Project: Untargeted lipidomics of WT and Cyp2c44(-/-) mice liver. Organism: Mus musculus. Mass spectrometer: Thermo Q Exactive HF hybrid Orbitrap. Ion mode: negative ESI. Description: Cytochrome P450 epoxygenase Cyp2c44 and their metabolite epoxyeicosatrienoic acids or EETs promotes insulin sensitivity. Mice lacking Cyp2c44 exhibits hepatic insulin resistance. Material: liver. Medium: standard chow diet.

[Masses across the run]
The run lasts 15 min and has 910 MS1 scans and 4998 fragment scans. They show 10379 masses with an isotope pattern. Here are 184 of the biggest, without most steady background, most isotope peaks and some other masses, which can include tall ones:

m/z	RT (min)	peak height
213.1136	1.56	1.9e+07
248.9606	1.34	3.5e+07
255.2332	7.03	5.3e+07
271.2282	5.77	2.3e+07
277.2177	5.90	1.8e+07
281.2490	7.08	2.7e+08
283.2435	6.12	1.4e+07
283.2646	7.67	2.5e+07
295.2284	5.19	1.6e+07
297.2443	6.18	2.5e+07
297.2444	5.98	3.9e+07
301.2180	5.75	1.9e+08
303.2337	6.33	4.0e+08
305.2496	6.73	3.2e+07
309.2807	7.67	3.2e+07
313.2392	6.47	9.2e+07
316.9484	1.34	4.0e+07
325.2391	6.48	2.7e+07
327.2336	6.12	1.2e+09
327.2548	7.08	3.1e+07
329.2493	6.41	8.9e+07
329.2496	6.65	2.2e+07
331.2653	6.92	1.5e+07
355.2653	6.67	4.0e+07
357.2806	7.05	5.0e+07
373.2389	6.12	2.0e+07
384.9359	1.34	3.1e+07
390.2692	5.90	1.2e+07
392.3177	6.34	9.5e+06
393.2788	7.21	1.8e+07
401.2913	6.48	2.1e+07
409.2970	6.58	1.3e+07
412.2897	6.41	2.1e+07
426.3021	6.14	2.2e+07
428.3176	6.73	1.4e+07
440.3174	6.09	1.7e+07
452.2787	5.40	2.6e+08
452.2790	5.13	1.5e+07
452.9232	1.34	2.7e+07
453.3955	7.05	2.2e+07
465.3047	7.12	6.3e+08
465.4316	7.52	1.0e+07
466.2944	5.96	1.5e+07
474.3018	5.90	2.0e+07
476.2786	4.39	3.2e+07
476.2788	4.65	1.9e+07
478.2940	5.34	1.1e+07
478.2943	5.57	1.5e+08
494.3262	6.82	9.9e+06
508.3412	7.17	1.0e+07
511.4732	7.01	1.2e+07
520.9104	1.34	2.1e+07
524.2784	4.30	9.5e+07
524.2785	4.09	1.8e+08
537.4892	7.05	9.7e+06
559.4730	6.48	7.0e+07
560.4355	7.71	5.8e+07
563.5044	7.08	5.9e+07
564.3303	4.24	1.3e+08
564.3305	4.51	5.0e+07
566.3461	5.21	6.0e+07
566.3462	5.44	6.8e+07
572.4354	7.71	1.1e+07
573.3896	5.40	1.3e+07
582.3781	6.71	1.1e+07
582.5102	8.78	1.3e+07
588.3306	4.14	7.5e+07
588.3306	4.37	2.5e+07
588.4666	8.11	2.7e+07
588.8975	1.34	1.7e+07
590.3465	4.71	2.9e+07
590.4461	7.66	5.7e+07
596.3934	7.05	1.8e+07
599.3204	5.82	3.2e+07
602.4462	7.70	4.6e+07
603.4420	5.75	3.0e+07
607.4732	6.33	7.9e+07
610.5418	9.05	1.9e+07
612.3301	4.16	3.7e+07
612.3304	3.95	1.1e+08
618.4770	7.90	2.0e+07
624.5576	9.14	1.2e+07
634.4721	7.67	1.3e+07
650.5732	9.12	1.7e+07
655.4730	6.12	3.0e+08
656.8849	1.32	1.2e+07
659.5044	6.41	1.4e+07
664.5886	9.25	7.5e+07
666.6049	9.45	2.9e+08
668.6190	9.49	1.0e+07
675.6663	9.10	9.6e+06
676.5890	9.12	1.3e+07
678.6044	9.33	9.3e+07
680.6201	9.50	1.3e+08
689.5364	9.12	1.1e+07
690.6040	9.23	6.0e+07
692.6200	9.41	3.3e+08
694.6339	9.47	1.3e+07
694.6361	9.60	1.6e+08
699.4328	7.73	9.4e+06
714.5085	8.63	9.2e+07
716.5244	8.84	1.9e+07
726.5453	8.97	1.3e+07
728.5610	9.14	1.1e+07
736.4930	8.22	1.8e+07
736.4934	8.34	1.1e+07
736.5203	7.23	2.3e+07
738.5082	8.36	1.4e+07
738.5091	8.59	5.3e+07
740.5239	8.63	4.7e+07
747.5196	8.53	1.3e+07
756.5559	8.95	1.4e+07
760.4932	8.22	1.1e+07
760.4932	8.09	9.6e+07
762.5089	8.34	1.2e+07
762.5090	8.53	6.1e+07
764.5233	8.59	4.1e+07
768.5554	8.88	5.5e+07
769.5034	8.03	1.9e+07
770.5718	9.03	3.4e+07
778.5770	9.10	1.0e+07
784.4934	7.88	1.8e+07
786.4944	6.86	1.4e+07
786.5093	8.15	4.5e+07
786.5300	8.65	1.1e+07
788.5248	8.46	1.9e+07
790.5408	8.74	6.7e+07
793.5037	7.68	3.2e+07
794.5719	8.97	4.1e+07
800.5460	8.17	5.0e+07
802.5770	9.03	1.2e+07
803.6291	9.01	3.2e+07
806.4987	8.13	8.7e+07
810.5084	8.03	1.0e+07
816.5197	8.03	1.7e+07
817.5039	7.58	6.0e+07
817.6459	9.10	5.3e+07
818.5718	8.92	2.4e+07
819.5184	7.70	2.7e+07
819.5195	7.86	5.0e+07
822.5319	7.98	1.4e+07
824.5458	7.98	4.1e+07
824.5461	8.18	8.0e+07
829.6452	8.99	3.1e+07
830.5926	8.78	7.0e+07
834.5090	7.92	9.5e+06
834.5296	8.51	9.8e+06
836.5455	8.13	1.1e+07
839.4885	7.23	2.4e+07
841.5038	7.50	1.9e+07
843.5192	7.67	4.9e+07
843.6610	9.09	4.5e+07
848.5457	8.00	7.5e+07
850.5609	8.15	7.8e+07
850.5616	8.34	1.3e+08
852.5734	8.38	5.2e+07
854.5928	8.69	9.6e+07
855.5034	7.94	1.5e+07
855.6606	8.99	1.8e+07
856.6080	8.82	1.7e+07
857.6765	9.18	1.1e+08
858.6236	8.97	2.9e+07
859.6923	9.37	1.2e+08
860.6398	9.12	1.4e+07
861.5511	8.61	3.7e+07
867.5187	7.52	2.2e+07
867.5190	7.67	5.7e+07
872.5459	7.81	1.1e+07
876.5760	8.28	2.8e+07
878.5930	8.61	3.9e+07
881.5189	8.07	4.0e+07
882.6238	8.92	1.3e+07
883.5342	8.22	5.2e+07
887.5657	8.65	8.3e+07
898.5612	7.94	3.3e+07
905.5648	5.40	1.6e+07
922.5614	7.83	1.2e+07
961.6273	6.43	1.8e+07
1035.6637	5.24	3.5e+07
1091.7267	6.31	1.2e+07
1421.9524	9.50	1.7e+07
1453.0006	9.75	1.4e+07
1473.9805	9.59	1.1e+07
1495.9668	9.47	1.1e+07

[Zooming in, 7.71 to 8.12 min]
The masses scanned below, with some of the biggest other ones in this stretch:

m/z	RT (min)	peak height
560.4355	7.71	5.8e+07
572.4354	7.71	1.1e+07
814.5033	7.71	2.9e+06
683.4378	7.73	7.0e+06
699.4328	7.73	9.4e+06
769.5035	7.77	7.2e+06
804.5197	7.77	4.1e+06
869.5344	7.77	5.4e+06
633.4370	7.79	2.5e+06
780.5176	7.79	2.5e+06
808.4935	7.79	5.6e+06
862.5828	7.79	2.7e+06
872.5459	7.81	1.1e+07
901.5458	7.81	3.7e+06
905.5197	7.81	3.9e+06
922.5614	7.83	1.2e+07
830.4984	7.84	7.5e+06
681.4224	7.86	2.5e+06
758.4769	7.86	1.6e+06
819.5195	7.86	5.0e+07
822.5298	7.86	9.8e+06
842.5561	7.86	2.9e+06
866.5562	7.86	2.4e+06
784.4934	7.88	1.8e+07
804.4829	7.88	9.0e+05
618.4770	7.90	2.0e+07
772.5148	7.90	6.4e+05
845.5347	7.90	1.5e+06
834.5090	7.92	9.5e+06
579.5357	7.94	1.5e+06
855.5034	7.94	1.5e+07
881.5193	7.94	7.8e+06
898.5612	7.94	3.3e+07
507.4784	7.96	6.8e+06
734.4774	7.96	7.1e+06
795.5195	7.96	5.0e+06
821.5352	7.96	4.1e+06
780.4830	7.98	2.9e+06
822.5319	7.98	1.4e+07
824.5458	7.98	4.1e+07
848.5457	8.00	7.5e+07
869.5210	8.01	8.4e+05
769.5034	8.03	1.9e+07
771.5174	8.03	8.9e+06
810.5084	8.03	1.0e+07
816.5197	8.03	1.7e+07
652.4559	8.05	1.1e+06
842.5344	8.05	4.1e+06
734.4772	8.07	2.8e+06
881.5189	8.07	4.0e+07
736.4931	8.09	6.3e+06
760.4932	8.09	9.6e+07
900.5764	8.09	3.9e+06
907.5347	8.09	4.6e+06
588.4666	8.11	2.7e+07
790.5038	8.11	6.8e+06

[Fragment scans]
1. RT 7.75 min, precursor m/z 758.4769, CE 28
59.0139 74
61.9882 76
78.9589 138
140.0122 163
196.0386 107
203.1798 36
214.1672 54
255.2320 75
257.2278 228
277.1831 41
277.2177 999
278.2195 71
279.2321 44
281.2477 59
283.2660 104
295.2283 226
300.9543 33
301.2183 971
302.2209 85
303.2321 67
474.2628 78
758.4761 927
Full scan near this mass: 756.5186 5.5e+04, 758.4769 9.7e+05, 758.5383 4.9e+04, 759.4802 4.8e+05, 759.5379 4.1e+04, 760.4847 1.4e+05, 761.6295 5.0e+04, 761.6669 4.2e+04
phosphatidylethanolamine; PE 18:3_20:5; C43H70NO8P; [M-H]-.

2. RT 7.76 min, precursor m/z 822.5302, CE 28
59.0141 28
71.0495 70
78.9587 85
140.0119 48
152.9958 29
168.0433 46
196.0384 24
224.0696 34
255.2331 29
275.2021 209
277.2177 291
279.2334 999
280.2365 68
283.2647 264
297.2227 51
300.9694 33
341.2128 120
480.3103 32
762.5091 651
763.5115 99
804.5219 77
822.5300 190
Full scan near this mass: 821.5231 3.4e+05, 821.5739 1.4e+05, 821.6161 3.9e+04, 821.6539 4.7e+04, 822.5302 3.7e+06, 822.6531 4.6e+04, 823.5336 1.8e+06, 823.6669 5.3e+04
Fragments are those of a phosphatidylcholine. Mass fits PC 36:6, C44H76NO8P, as [M+HCOO]-.

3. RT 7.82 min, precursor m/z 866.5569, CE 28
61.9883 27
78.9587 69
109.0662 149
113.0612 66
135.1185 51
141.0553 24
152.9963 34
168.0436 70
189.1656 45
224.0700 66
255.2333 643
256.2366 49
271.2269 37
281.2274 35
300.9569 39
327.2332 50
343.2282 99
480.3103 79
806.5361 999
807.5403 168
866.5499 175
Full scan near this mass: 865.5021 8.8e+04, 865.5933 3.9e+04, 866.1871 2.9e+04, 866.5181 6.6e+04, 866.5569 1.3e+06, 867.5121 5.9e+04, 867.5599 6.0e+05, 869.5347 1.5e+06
Lipid PC 38:6;O (C46H80NO9P, [M+HCOO]-); chains and positions are not fixed.

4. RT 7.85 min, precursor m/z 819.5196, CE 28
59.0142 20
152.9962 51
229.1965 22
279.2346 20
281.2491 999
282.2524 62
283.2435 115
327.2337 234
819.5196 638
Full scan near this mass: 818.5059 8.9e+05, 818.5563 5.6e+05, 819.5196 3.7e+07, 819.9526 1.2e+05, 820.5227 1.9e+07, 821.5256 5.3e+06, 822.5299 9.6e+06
Level 3: PG 18:1_22:6 | C46H77O10P | [M-H]-. Chain lengths come from the fragments; sn-positions and double-bond positions are open.

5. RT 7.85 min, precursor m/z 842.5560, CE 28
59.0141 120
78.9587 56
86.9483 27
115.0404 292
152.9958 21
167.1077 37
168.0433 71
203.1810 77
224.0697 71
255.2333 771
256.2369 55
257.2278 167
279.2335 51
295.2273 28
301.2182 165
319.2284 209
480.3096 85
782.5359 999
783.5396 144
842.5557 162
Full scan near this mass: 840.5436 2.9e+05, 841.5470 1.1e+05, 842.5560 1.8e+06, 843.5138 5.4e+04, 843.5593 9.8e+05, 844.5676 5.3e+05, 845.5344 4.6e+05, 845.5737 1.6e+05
C45H81NO11P-; most likely C44H80NO9P as [M+HCOO]-. No structure assigned. Class: Glycerophospholipids.

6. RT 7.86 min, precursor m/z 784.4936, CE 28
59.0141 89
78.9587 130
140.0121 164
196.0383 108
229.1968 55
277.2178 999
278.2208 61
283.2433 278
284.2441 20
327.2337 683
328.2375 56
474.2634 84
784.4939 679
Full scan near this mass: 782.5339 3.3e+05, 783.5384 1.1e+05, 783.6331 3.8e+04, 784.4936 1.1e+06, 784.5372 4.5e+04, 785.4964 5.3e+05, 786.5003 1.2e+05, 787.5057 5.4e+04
phosphatidylethanolamine; PE 18:3_22:6; C45H72NO8P; [M-H]-. Double-bond positions are not determined.

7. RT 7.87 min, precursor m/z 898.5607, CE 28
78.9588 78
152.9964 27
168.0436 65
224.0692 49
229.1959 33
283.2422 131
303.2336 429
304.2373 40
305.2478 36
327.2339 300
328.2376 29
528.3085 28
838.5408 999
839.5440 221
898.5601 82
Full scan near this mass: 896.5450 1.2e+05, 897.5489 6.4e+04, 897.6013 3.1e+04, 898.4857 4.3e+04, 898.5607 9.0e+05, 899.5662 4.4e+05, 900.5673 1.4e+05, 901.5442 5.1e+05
Level 3: PC 20:4_22:6 | C50H80NO8P | [M+HCOO]-.

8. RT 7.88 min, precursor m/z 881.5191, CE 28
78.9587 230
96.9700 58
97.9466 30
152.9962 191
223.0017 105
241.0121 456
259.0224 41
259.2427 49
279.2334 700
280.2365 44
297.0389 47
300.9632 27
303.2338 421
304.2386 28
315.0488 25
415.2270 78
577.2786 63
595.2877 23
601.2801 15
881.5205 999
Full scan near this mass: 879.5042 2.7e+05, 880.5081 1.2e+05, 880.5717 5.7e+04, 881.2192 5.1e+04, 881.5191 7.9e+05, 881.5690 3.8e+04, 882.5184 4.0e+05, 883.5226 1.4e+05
Lipid: PI 18:2_20:4 (C47H79O13P, [M-H]-). Double-bond positions are not determined.

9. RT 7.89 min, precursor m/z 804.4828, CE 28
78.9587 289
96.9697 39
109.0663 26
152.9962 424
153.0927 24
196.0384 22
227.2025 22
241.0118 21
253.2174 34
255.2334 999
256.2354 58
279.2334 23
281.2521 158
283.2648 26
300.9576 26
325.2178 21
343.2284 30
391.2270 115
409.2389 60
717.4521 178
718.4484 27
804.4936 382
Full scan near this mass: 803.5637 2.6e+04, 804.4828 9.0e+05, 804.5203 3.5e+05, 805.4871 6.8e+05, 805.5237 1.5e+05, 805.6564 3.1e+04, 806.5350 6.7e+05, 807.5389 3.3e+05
Appears at about the same time as scan 1, and together they fit one molecule, C43H70NO8P, as [M-H]- there and [M+HCOO]- here. The ion is then C44H71NO10P-.

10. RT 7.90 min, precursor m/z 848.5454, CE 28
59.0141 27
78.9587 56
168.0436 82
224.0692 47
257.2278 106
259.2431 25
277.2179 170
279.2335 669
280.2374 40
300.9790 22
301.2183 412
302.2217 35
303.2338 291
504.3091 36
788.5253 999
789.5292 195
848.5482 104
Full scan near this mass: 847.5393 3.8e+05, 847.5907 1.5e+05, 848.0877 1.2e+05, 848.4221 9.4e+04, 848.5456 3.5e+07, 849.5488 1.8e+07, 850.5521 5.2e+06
[M+HCOO]- of PC 38:7, C46H78NO8P (rule-based lipid annotation). Only the total of carbons and double bonds is known.

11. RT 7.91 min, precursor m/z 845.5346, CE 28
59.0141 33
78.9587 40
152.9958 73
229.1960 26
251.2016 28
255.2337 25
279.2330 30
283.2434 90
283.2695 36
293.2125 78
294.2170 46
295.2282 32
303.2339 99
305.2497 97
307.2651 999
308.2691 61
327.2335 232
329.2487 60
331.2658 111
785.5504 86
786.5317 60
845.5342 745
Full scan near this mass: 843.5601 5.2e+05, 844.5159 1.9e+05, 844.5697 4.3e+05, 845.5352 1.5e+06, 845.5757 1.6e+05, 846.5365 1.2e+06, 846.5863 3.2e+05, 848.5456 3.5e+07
Fragments are those of a phosphatidylglycerol (or its isomer BMP). Mass fits PG 42:8, C48H79O10P, as [M-H]-.

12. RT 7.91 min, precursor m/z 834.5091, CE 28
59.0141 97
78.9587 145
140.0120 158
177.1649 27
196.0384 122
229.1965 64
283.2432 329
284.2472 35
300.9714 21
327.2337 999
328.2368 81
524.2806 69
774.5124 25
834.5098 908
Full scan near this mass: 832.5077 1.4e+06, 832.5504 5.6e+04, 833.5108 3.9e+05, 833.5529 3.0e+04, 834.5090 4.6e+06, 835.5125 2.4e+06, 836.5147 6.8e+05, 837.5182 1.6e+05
Fragments are those of a phosphatidylethanolamine. Mass fits PE 22:6_22:6, C49H74NO8P, as [M-H]-.

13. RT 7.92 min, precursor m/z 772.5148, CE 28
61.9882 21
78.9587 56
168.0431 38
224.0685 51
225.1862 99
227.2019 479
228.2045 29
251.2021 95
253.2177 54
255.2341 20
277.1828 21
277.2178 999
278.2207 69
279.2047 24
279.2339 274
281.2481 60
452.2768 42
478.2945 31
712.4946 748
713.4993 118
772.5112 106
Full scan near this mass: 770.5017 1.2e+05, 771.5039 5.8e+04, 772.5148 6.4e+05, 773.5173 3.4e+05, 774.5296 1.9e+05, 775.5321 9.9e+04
phosphatidylcholine; PC 14:0_18:3; C40H74NO8P; [M+HCOO]-.

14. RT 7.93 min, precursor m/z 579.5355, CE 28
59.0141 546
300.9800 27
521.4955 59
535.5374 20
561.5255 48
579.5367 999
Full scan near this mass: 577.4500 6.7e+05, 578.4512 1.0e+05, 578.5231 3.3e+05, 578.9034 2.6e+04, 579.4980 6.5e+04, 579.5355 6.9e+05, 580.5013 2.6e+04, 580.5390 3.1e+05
Formula C37H72O4 ([M-H]-), rings plus double bonds: 2. No structure assigned.

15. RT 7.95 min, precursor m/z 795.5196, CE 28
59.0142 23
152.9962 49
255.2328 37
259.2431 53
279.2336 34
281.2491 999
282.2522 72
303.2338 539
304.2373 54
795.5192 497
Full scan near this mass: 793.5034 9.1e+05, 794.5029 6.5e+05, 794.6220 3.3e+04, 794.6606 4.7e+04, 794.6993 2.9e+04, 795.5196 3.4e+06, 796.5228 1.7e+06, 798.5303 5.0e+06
phosphatidylglycerol (or its isomer BMP); PG 18:1_20:4; C44H77O10P; [M-H]-.

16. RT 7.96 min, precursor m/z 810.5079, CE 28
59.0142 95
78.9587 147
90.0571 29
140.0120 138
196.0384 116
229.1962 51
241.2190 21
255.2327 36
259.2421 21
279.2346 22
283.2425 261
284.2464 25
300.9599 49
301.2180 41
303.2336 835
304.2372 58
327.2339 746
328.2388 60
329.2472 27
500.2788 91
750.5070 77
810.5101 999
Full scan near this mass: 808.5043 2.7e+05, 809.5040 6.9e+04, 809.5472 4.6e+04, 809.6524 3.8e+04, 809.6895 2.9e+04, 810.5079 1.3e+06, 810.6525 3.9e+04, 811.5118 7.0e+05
phosphatidylethanolamine; PE 20:4_22:6; C47H74NO8P; [M-H]-.

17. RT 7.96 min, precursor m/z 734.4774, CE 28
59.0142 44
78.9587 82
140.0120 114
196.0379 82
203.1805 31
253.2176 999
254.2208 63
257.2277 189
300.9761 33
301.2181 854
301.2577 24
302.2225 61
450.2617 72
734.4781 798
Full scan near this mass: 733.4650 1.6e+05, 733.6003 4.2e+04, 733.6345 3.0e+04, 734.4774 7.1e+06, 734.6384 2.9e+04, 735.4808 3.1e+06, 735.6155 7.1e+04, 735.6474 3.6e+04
Fragments are those of a phosphatidylethanolamine. Mass fits PE 16:1_20:5, C41H70NO8P, as [M-H]-.

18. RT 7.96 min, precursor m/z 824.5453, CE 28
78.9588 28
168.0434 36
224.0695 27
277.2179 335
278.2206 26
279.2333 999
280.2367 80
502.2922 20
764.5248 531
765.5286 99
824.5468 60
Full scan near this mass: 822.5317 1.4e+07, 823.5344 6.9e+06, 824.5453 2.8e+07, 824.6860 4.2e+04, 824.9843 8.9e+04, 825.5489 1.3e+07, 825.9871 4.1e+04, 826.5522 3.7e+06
Fragments are those of a phosphatidylcholine. Mass fits PC 18:2_18:3, C44H78NO8P, as [M+HCOO]-.

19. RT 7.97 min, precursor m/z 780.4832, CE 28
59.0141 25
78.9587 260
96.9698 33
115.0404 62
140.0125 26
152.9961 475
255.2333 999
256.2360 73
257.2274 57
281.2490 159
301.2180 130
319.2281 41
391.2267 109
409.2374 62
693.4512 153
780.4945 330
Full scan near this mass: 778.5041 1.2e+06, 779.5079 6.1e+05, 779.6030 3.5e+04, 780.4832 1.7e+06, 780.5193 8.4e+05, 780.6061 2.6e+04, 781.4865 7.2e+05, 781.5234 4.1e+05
Appears at about the same time as scan 17, and together they fit one molecule, C41H70NO8P, as [M-H]- there and [M+HCOO]- here. Without that clue: Lipid: PS 16:0_20:5 (C42H72NO10P, [M-H]-).

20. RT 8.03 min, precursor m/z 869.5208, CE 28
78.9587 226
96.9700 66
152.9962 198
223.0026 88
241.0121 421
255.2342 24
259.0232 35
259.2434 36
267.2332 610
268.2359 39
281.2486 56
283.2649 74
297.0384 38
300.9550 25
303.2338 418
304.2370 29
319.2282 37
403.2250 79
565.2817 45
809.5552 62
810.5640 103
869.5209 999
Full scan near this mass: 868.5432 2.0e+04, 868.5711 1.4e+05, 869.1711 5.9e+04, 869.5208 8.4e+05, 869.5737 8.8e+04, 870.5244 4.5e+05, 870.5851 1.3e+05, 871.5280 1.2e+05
The fragments point to phosphatidylinositol: PI 17:1_20:4, C46H79O13P, [M-H]-.

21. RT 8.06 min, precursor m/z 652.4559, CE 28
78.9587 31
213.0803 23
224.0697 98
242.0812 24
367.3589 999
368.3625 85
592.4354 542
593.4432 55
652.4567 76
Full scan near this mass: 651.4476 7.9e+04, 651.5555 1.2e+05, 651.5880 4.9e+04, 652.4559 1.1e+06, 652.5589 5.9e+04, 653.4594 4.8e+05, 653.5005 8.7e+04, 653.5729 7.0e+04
Level 3: LPC 24:0 | C32H66NO7P | [M+HCOO]-.

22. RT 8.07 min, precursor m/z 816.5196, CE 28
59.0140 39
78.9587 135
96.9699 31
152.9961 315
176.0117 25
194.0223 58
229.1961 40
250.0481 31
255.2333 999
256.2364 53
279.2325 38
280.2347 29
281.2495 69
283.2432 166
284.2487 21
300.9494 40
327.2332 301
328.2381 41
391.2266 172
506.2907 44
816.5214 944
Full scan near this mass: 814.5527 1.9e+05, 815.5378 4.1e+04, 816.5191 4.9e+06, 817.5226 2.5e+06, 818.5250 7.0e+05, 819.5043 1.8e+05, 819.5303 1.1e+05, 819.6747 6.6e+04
Ion formula probably C46H75NO9P-. Another ion of the same compound would help confirm this.

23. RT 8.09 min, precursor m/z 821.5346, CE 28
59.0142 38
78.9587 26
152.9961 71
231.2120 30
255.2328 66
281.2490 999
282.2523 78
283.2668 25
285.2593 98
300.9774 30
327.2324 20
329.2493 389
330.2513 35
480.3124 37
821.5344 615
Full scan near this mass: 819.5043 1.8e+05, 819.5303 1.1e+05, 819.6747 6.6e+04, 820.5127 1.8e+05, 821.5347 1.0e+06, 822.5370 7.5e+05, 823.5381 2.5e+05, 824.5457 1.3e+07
[M-H]- of PG 18:1_22:5, C46H79O10P (rule-based lipid annotation).

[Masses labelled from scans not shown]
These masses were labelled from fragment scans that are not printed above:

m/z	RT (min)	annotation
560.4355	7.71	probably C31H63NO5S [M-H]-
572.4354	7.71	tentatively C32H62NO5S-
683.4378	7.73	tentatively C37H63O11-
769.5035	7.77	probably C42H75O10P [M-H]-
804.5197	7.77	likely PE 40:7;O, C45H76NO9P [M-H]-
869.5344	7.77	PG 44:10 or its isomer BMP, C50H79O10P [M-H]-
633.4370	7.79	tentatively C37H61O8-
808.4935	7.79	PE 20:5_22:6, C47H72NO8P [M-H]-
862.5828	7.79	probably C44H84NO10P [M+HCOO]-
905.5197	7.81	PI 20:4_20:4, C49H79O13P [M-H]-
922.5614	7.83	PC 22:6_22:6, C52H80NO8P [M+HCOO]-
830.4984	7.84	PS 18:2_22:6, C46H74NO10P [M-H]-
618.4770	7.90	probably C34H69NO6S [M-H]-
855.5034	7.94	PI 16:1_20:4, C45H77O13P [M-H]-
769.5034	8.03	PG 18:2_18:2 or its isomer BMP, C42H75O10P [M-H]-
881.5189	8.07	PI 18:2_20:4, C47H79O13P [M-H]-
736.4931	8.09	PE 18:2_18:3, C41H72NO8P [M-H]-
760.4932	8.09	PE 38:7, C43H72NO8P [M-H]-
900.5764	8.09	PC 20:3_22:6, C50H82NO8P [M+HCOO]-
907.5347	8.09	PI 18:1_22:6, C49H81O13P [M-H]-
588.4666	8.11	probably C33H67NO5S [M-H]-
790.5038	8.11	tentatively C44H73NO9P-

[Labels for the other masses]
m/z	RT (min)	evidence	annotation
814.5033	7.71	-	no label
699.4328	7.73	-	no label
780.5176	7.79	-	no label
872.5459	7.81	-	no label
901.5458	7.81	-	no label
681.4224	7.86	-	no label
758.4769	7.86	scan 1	PE 18:3_20:5, C43H70NO8P [M-H]-
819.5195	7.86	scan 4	PG 18:1_22:6 or its isomer BMP, C46H77O10P [M-H]-
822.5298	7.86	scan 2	PC 36:6, C44H76NO8P [M+HCOO]-
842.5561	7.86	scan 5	probably C44H80NO9P [M+HCOO]-
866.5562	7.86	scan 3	PC 38:6;O, C46H80NO9P [M+HCOO]-
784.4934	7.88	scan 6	PE 18:3_22:6, C45H72NO8P [M-H]-
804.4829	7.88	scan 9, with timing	probably [M+HCOO]- of the molecule that gives 758.4769 (PE 18:3_20:5)
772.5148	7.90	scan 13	PC 14:0_18:3, C40H74NO8P [M+HCOO]-
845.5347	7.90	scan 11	PG 42:8 or its isomer BMP, C48H79O10P [M-H]-
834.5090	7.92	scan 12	PE 22:6_22:6, C49H74NO8P [M-H]-
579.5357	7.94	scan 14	probably C37H72O4 [M-H]-
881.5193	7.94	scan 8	PI 18:2_20:4, C47H79O13P [M-H]-
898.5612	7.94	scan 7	PC 20:4_22:6, C50H80NO8P [M+HCOO]-
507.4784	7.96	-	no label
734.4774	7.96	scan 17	PE 16:1_20:5, C41H70NO8P [M-H]-
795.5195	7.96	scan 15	PG 18:1_20:4 or its isomer BMP, C44H77O10P [M-H]-
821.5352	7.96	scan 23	PG 18:1_22:5 or its isomer BMP, C46H79O10P [M-H]-
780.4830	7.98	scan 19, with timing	PS 16:0_20:5, C42H72NO10P [M-H]-, though it may just be [M+HCOO]- of the molecule that gives 734.4774 (PE 16:1_20:5)
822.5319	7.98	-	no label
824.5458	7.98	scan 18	PC 18:2_18:3, C44H78NO8P [M+HCOO]-
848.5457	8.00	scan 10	PC 38:7, C46H78NO8P [M+HCOO]-
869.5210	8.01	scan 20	PI 17:1_20:4, C46H79O13P [M-H]-
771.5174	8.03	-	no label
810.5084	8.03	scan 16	PE 20:4_22:6, C47H74NO8P [M-H]-
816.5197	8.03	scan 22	tentatively C46H75NO9P-
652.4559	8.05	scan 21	LPC 24:0, C32H66NO7P [M+HCOO]-
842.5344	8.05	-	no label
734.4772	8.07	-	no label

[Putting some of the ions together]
- At 7.86 min, 2 masses probably come from one molecule, PE 18:3_20:5 (C43H70NO8P): 758.4769 [M-H]- and 804.4829 [M+HCOO]-.